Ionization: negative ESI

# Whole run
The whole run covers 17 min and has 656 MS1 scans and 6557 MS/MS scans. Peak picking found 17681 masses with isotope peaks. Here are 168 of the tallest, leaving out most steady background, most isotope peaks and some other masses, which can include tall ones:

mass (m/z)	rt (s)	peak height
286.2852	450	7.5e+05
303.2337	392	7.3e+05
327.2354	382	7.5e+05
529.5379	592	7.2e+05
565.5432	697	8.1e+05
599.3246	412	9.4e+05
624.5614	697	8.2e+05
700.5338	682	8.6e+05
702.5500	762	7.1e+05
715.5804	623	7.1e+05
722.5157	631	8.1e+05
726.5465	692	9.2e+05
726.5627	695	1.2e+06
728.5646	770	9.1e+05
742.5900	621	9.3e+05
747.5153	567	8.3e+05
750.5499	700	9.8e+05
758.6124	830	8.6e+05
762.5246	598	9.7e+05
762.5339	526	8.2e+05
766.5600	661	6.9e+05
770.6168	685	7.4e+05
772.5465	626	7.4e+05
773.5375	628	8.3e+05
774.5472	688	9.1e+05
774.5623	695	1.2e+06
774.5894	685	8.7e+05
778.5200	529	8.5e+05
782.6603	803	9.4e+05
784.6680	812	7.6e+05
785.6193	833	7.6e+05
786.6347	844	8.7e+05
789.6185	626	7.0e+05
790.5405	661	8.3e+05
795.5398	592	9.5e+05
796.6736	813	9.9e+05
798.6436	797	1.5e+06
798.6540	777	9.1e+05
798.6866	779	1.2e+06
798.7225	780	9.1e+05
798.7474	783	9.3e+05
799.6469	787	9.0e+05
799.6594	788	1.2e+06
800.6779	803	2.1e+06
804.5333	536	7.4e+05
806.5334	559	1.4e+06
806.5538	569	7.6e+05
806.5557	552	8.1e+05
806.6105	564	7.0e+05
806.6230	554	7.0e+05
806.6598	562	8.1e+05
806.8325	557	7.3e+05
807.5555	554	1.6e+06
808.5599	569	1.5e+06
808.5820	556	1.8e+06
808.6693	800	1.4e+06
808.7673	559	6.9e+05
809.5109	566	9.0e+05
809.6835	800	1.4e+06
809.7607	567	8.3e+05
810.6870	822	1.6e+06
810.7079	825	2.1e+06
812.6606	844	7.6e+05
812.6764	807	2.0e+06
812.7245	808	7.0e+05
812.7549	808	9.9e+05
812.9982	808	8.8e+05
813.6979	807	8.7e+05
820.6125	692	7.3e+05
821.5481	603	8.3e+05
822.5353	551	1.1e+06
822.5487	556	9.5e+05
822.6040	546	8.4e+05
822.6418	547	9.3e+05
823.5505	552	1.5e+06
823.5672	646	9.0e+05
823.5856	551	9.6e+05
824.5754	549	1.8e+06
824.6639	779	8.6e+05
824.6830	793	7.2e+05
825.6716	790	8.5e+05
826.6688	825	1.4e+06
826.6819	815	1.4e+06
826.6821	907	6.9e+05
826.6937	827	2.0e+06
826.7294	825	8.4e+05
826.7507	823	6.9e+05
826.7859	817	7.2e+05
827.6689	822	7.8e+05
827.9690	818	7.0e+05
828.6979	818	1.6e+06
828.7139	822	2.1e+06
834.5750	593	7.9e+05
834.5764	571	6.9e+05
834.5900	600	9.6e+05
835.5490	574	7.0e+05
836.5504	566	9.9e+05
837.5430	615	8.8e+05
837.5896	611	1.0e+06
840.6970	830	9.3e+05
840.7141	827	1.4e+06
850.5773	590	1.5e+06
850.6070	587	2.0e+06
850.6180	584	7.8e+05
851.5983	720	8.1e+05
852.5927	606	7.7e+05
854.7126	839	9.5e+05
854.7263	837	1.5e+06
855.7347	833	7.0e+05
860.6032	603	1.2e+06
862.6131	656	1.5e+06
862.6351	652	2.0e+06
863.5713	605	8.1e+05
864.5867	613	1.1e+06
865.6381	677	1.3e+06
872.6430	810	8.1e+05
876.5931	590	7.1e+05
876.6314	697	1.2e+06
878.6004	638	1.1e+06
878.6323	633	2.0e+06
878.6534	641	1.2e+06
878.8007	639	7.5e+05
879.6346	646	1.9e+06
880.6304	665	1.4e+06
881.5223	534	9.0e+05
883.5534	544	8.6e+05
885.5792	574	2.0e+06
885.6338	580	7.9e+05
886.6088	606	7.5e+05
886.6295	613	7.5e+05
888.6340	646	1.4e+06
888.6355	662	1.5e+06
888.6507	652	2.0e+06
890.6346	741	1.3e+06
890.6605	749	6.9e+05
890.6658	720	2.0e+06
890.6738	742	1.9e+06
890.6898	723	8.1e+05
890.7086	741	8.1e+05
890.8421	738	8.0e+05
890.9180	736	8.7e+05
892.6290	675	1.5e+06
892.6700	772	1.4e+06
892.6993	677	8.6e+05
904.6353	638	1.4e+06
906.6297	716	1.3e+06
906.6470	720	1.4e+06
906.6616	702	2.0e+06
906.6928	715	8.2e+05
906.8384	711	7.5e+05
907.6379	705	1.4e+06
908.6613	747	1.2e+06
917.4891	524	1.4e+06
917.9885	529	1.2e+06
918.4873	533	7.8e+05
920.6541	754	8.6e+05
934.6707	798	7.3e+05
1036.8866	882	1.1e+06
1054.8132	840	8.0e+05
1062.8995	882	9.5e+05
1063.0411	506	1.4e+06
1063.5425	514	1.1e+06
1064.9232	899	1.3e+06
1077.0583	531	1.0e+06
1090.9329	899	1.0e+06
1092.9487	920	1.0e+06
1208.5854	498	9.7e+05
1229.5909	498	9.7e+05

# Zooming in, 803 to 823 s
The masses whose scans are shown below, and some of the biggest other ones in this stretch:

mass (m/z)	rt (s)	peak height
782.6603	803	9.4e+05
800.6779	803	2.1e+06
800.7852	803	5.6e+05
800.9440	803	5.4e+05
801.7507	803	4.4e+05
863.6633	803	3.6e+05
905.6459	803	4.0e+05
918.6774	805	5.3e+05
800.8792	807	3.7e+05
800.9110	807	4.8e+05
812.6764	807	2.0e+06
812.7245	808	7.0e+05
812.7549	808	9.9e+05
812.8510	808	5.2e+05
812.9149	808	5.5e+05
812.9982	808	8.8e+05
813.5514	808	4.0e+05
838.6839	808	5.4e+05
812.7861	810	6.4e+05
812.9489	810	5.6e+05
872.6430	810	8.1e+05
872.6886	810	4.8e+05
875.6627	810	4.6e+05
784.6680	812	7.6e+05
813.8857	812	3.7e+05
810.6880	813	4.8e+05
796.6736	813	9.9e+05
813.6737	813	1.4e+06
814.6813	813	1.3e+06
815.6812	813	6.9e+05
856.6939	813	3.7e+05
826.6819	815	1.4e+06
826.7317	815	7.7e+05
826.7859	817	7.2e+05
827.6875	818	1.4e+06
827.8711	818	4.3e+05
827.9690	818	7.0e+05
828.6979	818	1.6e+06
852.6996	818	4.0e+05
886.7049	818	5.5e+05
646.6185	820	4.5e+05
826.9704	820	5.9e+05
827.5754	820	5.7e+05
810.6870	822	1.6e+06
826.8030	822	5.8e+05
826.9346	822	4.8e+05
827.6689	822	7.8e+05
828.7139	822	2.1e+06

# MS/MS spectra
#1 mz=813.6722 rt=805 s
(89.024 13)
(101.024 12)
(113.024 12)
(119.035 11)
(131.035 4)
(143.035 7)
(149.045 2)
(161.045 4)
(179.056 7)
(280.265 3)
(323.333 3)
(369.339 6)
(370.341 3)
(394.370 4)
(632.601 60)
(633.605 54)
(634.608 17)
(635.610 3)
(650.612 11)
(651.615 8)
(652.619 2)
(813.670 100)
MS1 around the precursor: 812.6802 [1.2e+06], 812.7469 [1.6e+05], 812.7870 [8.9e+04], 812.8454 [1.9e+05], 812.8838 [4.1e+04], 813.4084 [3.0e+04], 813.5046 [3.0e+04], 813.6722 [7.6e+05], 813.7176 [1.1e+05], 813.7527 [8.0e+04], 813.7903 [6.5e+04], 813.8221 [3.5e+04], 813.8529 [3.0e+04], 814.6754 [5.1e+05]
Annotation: Likely the lipid HexCer 41:1;O3 (C47H91NO9, [M-H]-). The selected precursor is its M+1 isotope peak. Estimated probability 0.86. The spectrum may be mixed.

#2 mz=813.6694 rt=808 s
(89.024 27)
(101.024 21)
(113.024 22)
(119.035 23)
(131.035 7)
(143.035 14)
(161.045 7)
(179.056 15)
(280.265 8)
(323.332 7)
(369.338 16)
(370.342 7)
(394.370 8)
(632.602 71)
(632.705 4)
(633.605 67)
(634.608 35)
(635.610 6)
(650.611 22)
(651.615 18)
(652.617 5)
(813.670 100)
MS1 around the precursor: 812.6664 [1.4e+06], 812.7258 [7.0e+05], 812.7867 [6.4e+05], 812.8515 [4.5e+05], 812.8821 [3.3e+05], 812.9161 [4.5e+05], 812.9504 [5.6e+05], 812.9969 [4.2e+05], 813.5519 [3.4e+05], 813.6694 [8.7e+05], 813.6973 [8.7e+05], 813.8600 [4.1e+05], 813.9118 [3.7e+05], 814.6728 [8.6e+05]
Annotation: Likely the lipid HexCer 41:1;O3 (C47H91NO9, [M-H]-). The selected precursor is its M+1 isotope peak. Estimated probability 0.86. The spectrum may be mixed.

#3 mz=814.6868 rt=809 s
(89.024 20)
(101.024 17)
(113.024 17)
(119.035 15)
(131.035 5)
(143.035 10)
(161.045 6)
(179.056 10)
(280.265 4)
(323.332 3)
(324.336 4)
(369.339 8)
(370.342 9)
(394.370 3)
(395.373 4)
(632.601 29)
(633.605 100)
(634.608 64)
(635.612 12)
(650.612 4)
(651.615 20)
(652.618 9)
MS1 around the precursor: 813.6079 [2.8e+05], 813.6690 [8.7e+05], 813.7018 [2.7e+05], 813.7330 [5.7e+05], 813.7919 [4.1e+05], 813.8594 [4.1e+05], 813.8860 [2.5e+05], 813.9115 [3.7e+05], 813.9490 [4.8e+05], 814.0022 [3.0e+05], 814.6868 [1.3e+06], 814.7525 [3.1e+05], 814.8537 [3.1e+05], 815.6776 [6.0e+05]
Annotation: Likely formula C47H93NO9 ([M-H]-, ion C47H92NO9-). Estimated probability 0.82. The spectrum may be mixed.
Peak formulas, by exact mass: 89.024 C3H5O3- | 101.024 C4H5O3- | 113.024 C5H5O3- | 119.035 C4H7O4- | 131.035 C5H7O4- | 143.035 C6H7O4- | 161.045 C6H9O5- | 179.056 C6H11O6- | 280.265 C18H34NO- | 369.339 C23H45O3- | 632.601 C41H78NO3- | 650.612 C41H80NO4- | 651.615 C45H79O2-

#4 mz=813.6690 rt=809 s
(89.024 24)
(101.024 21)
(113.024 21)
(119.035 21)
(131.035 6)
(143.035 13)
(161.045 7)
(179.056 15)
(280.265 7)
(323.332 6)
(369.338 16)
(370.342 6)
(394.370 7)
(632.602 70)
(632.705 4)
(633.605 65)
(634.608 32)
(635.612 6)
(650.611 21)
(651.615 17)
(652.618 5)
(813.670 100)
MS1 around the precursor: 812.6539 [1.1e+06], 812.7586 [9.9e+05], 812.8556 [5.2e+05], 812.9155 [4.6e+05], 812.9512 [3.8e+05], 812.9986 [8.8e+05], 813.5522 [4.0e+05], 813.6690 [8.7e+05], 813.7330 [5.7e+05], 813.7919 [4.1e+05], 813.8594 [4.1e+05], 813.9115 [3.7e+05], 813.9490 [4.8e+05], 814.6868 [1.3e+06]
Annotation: Likely the lipid HexCer 41:1;O3 (C47H91NO9, [M-H]-). The selected precursor is its M+1 isotope peak. Estimated probability 0.86. The spectrum may be mixed.

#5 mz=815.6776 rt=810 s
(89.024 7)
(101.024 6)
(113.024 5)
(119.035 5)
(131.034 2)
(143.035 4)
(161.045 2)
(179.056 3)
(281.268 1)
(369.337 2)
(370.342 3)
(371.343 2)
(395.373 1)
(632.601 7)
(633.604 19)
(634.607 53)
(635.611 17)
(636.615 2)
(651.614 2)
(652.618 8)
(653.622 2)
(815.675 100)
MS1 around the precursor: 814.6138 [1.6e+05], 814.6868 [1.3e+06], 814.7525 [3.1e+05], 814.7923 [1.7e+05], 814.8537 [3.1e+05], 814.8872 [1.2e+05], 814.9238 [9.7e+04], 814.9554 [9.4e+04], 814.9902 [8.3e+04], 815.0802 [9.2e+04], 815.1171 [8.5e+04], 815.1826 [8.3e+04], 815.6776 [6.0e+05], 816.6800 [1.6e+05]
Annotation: Tentatively the lipid HexCer 41:0;O3 (C47H93NO9, [M-H]-). The selected precursor is its M+1 isotope peak. Estimated probability 0.68. The spectrum may be mixed.

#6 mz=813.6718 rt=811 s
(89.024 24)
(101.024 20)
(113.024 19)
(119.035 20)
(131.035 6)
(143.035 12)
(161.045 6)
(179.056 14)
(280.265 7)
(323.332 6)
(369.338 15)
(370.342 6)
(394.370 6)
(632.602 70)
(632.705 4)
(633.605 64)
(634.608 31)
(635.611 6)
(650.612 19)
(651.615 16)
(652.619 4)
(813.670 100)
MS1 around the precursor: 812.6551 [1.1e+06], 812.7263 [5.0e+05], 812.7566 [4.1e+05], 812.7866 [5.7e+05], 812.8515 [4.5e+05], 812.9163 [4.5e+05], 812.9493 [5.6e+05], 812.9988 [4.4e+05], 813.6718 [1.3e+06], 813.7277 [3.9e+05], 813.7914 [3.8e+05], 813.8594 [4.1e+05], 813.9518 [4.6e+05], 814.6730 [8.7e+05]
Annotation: Likely the lipid HexCer 41:1;O3 (C47H91NO9, [M-H]-). The selected precursor is its M+1 isotope peak. Estimated probability 0.86. The spectrum may be mixed.

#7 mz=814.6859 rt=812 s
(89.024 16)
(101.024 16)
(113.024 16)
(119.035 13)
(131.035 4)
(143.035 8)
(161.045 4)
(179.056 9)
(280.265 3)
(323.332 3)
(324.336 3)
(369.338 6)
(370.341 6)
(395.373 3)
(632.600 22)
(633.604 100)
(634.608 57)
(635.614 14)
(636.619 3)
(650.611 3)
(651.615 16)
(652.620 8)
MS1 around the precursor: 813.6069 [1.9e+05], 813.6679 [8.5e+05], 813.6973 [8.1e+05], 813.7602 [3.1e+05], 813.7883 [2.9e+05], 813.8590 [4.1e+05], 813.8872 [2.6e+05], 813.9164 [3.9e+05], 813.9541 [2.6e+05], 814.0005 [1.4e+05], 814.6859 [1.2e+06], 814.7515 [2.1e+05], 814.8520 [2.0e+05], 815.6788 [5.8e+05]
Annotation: Likely formula C47H93NO9 ([M-H]-, ion C47H92NO9-). Estimated probability 0.83. The spectrum may be mixed.
Peak formulas, by exact mass: 89.024 C3H5O3- | 101.024 C4H5O3- | 113.024 C5H5O3- | 119.035 C4H7O4- | 143.035 C6H7O4- | 161.045 C6H9O5- | 179.056 C6H11O6- | 369.338 C23H45O3- | 632.600 C41H78NO3- | 651.615 C45H79O2- | 652.620 C41H82NO4-

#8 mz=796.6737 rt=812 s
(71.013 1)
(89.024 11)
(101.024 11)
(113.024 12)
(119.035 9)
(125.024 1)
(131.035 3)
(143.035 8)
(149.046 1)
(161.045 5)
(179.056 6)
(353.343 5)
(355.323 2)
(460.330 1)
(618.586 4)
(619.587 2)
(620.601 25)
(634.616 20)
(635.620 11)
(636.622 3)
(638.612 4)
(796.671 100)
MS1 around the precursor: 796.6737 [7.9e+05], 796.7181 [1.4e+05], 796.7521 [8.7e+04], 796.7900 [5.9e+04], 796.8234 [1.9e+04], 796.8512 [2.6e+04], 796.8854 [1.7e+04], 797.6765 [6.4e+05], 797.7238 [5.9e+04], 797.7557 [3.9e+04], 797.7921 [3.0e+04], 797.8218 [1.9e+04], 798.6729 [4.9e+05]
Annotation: Likely the lipid HexCer 41:1;O2 (C47H91NO8, [M-H]-). Estimated probability 0.90.
Peak formulas, by exact mass: 71.013 C3H3O2- | 89.024 C3H5O3- | 101.024 C4H5O3- | 113.024 C5H5O3- | 119.035 C4H7O4- | 125.024 C6H5O3- | 131.035 C5H7O4- | 143.035 C6H7O4- | 149.046 C5H9O5- | 161.045 C6H9O5- | 179.056 C6H11O6- | 353.343 C23H45O2- | 355.323 C22H43O3- | 460.330 C24H46NO7- | 618.586 C40H76NO3- | 620.601 C40H78NO3- | 634.616 C41H80NO3- | 635.620 C45H79O- | 638.612 C40H80NO4- | 796.671 precursor

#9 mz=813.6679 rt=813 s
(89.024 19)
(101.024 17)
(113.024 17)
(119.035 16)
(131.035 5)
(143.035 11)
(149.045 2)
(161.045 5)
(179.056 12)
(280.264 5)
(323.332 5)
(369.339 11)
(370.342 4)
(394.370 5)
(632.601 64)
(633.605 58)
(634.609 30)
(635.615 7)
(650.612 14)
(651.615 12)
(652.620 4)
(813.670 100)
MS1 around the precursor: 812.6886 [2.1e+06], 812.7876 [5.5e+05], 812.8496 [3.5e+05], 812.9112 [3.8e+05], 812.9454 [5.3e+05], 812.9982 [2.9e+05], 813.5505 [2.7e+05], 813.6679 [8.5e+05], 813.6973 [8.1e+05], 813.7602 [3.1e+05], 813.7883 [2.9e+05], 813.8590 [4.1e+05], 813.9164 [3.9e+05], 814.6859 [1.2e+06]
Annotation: Mass differences fit C6H12O6 to 633.605. Formula: undetermined. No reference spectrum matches. The spectrum may be mixed.

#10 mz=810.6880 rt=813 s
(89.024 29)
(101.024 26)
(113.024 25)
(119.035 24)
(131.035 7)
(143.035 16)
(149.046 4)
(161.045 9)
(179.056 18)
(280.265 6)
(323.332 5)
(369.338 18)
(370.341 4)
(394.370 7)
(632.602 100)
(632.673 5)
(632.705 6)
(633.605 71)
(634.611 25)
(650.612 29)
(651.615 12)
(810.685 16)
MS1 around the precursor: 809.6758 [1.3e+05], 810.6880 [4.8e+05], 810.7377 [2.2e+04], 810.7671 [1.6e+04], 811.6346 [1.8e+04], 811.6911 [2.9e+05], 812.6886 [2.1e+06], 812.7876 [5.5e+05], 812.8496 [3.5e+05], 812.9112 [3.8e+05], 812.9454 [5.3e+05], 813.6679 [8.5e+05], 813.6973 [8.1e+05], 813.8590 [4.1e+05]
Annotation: Likely the lipid HexCer 42:1;O2 (C48H93NO8, [M-H]-). Estimated probability 0.76.
Peak formulas, by exact mass: 89.024 C3H5O3- | 101.024 C4H5O3- | 113.024 C5H5O3- | 119.035 C4H7O4- | 131.035 C5H7O4- | 143.035 C6H7O4- | 161.045 C6H9O5- | 179.056 C6H11O6- | 280.265 C18H34NO- | 323.332 C22H43O- | 369.338 C23H45O3- | 394.370 C25H48NO2- | 632.602 C41H78NO3- | 632.673 C43H86NO- | 632.705 C44H90N- | 634.611 C41H80NO3- | 650.612 C41H80NO4- | 810.685 precursor

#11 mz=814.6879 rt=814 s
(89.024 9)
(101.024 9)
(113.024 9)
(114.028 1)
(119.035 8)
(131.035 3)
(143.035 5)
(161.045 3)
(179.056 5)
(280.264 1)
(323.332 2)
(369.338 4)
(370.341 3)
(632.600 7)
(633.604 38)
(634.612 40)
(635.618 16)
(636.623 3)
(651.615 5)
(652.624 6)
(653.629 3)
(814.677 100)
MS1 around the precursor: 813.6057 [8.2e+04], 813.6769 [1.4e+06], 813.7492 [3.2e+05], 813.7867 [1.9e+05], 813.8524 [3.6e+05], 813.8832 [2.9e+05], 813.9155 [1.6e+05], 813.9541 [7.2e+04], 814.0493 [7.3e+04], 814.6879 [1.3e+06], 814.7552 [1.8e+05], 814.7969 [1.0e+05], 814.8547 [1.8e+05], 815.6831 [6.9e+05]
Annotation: Likely formula C47H93NO9 ([M-H]-, ion C47H92NO9-). Estimated probability 0.83. The spectrum may be mixed.
Peak formulas, by exact mass: 89.024 C3H5O3- | 101.024 C4H5O3- | 113.024 C5H5O3- | 119.035 C4H7O4- | 131.035 C5H7O4- | 143.035 C6H7O4- | 161.045 C6H9O5- | 179.056 C6H11O6- | 323.332 C22H43O- | 369.338 C23H45O3- | 632.600 C41H78NO3- | 633.604 C45H77O- | 634.612 C41H80NO3- | 652.624 C41H82NO4- | 814.677 precursor

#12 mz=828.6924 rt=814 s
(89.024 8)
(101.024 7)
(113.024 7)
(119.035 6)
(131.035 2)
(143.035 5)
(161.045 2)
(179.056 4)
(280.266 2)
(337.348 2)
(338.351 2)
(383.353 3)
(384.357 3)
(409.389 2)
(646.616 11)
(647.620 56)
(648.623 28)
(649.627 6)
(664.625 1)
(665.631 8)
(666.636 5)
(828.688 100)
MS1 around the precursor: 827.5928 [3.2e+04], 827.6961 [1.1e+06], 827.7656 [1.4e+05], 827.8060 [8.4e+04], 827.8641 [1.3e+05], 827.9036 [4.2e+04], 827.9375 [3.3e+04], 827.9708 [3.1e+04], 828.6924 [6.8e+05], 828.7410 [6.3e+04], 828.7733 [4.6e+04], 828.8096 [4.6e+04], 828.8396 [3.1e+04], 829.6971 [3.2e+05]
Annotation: Likely formula C48H95NO9 ([M-H]-, ion C48H94NO9-). Estimated probability 0.86. The spectrum may be mixed.
Peak formulas, by exact mass: 89.024 C3H5O3- | 101.024 C4H5O3- | 113.024 C5H5O3- | 119.035 C4H7O4- | 143.035 C6H7O4- | 161.045 C6H9O5- | 179.056 C6H11O6- | 383.353 C24H47O3- | 646.616 C42H80NO3- | 666.636 C42H84NO4- | 828.688 precursor

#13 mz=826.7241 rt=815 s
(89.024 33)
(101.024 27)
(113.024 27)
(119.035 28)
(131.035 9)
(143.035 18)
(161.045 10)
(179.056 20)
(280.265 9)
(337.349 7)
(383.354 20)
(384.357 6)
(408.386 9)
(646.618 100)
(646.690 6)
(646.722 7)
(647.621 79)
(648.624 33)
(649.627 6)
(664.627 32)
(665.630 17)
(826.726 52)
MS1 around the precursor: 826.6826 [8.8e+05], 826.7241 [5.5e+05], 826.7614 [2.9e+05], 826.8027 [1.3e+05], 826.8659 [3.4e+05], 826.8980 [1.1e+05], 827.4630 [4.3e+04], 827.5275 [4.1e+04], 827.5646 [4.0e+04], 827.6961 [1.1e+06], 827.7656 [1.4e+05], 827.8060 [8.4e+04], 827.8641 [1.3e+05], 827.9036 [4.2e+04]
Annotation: Reads as multiply charged ion. This ion alone may not settle the call. Estimated probability 0.90. The spectrum may be mixed.

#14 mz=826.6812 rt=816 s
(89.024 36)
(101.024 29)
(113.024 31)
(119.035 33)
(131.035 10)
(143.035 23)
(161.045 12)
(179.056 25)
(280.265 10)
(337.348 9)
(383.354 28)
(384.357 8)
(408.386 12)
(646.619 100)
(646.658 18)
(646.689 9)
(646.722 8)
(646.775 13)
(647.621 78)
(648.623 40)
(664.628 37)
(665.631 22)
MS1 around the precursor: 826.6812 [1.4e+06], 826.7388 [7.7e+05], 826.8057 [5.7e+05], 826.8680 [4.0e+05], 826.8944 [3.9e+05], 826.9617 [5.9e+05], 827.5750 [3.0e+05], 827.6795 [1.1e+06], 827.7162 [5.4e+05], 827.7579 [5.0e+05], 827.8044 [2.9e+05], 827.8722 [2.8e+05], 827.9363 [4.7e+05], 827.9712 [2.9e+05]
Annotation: Likely formula C48H93NO9 ([M-H]-, ion C48H92NO9-). Estimated probability 0.97.
Peak formulas, by exact mass: 89.024 C3H5O3- | 101.024 C4H5O3- | 113.024 C5H5O3- | 119.035 C4H7O4- | 131.035 C5H7O4- | 143.035 C6H7O4- | 161.045 C6H9O5- | 179.056 C6H11O6- | 280.265 C18H34NO- | 337.348 C23H45O- | 383.354 C24H47O3- | 408.386 C26H50NO2- | 646.619 C42H80NO3- | 646.689 C44H88NO- | 664.628 C42H82NO4-

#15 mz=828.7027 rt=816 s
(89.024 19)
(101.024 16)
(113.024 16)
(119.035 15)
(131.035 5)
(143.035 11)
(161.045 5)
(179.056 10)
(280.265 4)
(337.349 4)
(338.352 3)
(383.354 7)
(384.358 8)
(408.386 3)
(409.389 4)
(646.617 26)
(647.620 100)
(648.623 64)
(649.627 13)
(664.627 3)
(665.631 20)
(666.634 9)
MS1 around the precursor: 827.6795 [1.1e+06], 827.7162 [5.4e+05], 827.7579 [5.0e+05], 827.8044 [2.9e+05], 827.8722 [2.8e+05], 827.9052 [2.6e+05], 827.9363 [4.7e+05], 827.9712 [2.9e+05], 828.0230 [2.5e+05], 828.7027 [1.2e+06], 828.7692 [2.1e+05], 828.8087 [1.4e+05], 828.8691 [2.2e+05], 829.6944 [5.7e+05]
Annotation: Likely formula C48H95NO9 ([M-H]-, ion C48H94NO9-). Estimated probability 0.86. The spectrum may be mixed.
Peak formulas, by exact mass: 89.024 C3H5O3- | 101.024 C4H5O3- | 113.024 C5H5O3- | 119.035 C4H7O4- | 131.035 C5H7O4- | 143.035 C6H7O4- | 161.045 C6H9O5- | 179.056 C6H11O6- | 383.354 C24H47O3- | 646.617 C42H80NO3-

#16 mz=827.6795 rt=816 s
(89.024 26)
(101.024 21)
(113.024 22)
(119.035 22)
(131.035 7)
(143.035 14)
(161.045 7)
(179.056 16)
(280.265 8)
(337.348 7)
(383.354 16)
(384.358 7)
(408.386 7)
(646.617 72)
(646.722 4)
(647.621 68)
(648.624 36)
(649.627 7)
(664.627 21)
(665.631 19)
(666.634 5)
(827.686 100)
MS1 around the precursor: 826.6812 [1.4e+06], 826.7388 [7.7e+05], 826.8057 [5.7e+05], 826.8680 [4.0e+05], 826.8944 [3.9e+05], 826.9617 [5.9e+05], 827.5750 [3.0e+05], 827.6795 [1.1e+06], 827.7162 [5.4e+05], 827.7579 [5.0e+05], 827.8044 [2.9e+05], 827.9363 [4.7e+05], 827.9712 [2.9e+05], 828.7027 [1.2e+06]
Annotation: Tentatively the lipid HexCer 42:1;O3 (C48H93NO9, [M-H]-). The selected precursor is its M+1 isotope peak. Estimated probability 0.62. The spectrum may be mixed.

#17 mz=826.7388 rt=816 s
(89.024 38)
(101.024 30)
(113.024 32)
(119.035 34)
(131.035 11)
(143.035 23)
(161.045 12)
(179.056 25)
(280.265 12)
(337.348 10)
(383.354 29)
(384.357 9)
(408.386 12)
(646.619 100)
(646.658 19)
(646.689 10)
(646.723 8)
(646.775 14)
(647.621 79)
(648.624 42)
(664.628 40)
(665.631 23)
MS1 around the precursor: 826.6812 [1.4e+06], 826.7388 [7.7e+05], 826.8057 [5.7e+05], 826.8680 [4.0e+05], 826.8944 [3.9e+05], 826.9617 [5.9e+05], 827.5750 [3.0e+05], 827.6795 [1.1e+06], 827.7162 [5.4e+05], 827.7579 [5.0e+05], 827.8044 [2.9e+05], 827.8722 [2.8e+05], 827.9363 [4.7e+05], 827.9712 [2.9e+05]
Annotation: Reads as multiply charged ion. This ion alone may not settle the call. Estimated probability 0.90. The spectrum may be mixed.

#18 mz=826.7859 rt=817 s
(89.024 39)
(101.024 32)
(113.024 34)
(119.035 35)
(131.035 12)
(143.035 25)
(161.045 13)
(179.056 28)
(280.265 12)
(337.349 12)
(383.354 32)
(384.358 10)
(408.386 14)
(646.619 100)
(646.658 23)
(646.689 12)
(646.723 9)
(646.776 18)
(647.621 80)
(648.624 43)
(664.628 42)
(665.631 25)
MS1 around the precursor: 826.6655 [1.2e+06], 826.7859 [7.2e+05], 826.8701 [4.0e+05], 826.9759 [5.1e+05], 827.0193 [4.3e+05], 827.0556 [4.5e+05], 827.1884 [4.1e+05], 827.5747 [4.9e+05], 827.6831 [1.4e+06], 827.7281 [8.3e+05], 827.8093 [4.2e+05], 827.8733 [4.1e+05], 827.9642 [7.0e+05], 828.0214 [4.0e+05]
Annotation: Formula: undetermined. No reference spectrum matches. The spectrum may be mixed.

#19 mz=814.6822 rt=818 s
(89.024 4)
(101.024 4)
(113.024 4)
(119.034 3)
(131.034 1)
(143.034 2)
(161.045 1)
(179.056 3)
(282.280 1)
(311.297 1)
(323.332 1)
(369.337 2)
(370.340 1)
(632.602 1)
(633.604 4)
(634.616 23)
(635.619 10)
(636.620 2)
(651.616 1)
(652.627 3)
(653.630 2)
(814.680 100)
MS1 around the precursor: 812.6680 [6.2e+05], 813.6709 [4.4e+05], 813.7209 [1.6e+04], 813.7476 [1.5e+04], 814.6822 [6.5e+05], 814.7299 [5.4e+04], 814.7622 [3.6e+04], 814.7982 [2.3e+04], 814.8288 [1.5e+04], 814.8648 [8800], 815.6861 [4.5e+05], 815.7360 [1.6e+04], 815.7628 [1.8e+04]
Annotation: Likely the lipid HexCer 41:1;O3 (C47H91NO9, [M-H]-). The selected precursor is its M+2 isotope peak. Estimated probability 0.75.

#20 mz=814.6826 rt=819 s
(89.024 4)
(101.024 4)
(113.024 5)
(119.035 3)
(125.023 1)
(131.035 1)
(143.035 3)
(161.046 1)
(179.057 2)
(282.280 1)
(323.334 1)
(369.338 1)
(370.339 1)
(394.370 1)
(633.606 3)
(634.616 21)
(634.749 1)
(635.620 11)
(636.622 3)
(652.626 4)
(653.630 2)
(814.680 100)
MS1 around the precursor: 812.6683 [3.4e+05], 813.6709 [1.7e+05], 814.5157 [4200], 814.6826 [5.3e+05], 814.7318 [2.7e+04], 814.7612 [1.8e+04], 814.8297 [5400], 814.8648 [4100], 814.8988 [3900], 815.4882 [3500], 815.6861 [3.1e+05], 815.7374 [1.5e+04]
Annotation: Mass differences fit C6H10O5 to 652.626, C6H12O6 to 634.616. Formula: undetermined. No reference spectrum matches.

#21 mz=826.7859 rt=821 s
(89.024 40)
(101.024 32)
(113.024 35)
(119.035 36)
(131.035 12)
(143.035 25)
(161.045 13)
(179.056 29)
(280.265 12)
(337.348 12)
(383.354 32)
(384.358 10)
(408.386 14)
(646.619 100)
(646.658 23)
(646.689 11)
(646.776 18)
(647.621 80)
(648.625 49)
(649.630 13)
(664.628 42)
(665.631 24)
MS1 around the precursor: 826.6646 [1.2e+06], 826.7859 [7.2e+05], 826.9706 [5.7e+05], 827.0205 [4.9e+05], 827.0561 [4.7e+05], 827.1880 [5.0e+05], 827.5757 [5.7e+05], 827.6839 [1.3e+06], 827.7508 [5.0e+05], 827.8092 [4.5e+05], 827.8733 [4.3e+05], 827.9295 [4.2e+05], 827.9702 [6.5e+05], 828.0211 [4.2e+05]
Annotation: Formula: undetermined. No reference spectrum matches. The spectrum may be mixed.

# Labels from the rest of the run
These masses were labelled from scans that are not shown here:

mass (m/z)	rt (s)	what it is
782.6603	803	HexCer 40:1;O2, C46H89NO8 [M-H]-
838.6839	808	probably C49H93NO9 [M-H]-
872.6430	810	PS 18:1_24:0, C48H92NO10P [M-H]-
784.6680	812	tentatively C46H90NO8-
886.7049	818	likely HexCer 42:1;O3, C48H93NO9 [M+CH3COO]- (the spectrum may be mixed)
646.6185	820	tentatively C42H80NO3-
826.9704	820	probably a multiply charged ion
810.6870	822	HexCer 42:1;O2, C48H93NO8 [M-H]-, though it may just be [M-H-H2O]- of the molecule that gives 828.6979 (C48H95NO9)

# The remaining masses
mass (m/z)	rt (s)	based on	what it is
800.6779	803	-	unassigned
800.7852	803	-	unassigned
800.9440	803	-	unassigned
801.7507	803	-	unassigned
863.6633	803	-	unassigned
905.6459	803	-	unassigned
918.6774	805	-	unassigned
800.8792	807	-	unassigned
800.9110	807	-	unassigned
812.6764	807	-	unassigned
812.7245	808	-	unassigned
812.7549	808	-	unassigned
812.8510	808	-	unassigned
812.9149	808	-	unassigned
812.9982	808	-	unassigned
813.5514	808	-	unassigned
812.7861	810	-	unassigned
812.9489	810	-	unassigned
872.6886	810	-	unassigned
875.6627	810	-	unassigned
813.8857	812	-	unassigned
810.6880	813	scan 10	likely HexCer 42:1;O2, C48H93NO8 [M-H]-
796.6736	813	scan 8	likely HexCer 41:1;O2, C47H91NO8 [M-H]-
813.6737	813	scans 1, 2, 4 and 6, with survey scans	probably an isotope peak of 812.6764
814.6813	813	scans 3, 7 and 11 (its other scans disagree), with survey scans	probably an isotope peak of 812.6764, and not the ion that its scan alone suggests
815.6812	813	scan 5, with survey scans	probably an isotope peak of 812.6764
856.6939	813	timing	probably [M+CH3COO]- of the molecule that gives 796.6736 (likely HexCer 41:1;O2)
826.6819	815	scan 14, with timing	probably [M-H]- of the molecule that gives 886.7049 (likely HexCer 42:1;O3)
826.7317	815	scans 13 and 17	probably a multiply charged ion
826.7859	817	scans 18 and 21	unassigned
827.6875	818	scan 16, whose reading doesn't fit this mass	unassigned
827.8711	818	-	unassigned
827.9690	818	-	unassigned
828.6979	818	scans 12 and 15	probably C48H95NO9 [M-H]- (the spectrum may be mixed)
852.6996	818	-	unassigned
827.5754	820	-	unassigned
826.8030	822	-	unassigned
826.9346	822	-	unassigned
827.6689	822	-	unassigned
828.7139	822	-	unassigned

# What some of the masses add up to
- At 813 s, 2 masses probably come from one molecule, likely HexCer 41:1;O2 (C47H91NO8): 796.6736 [M-H]- and 856.6939 [M+CH3COO]-.
- At 818 s, 2 masses probably come from one molecule, likely HexCer 42:1;O3 (C48H93NO9): 886.7049 [M+CH3COO]- and 826.6819 [M-H]-.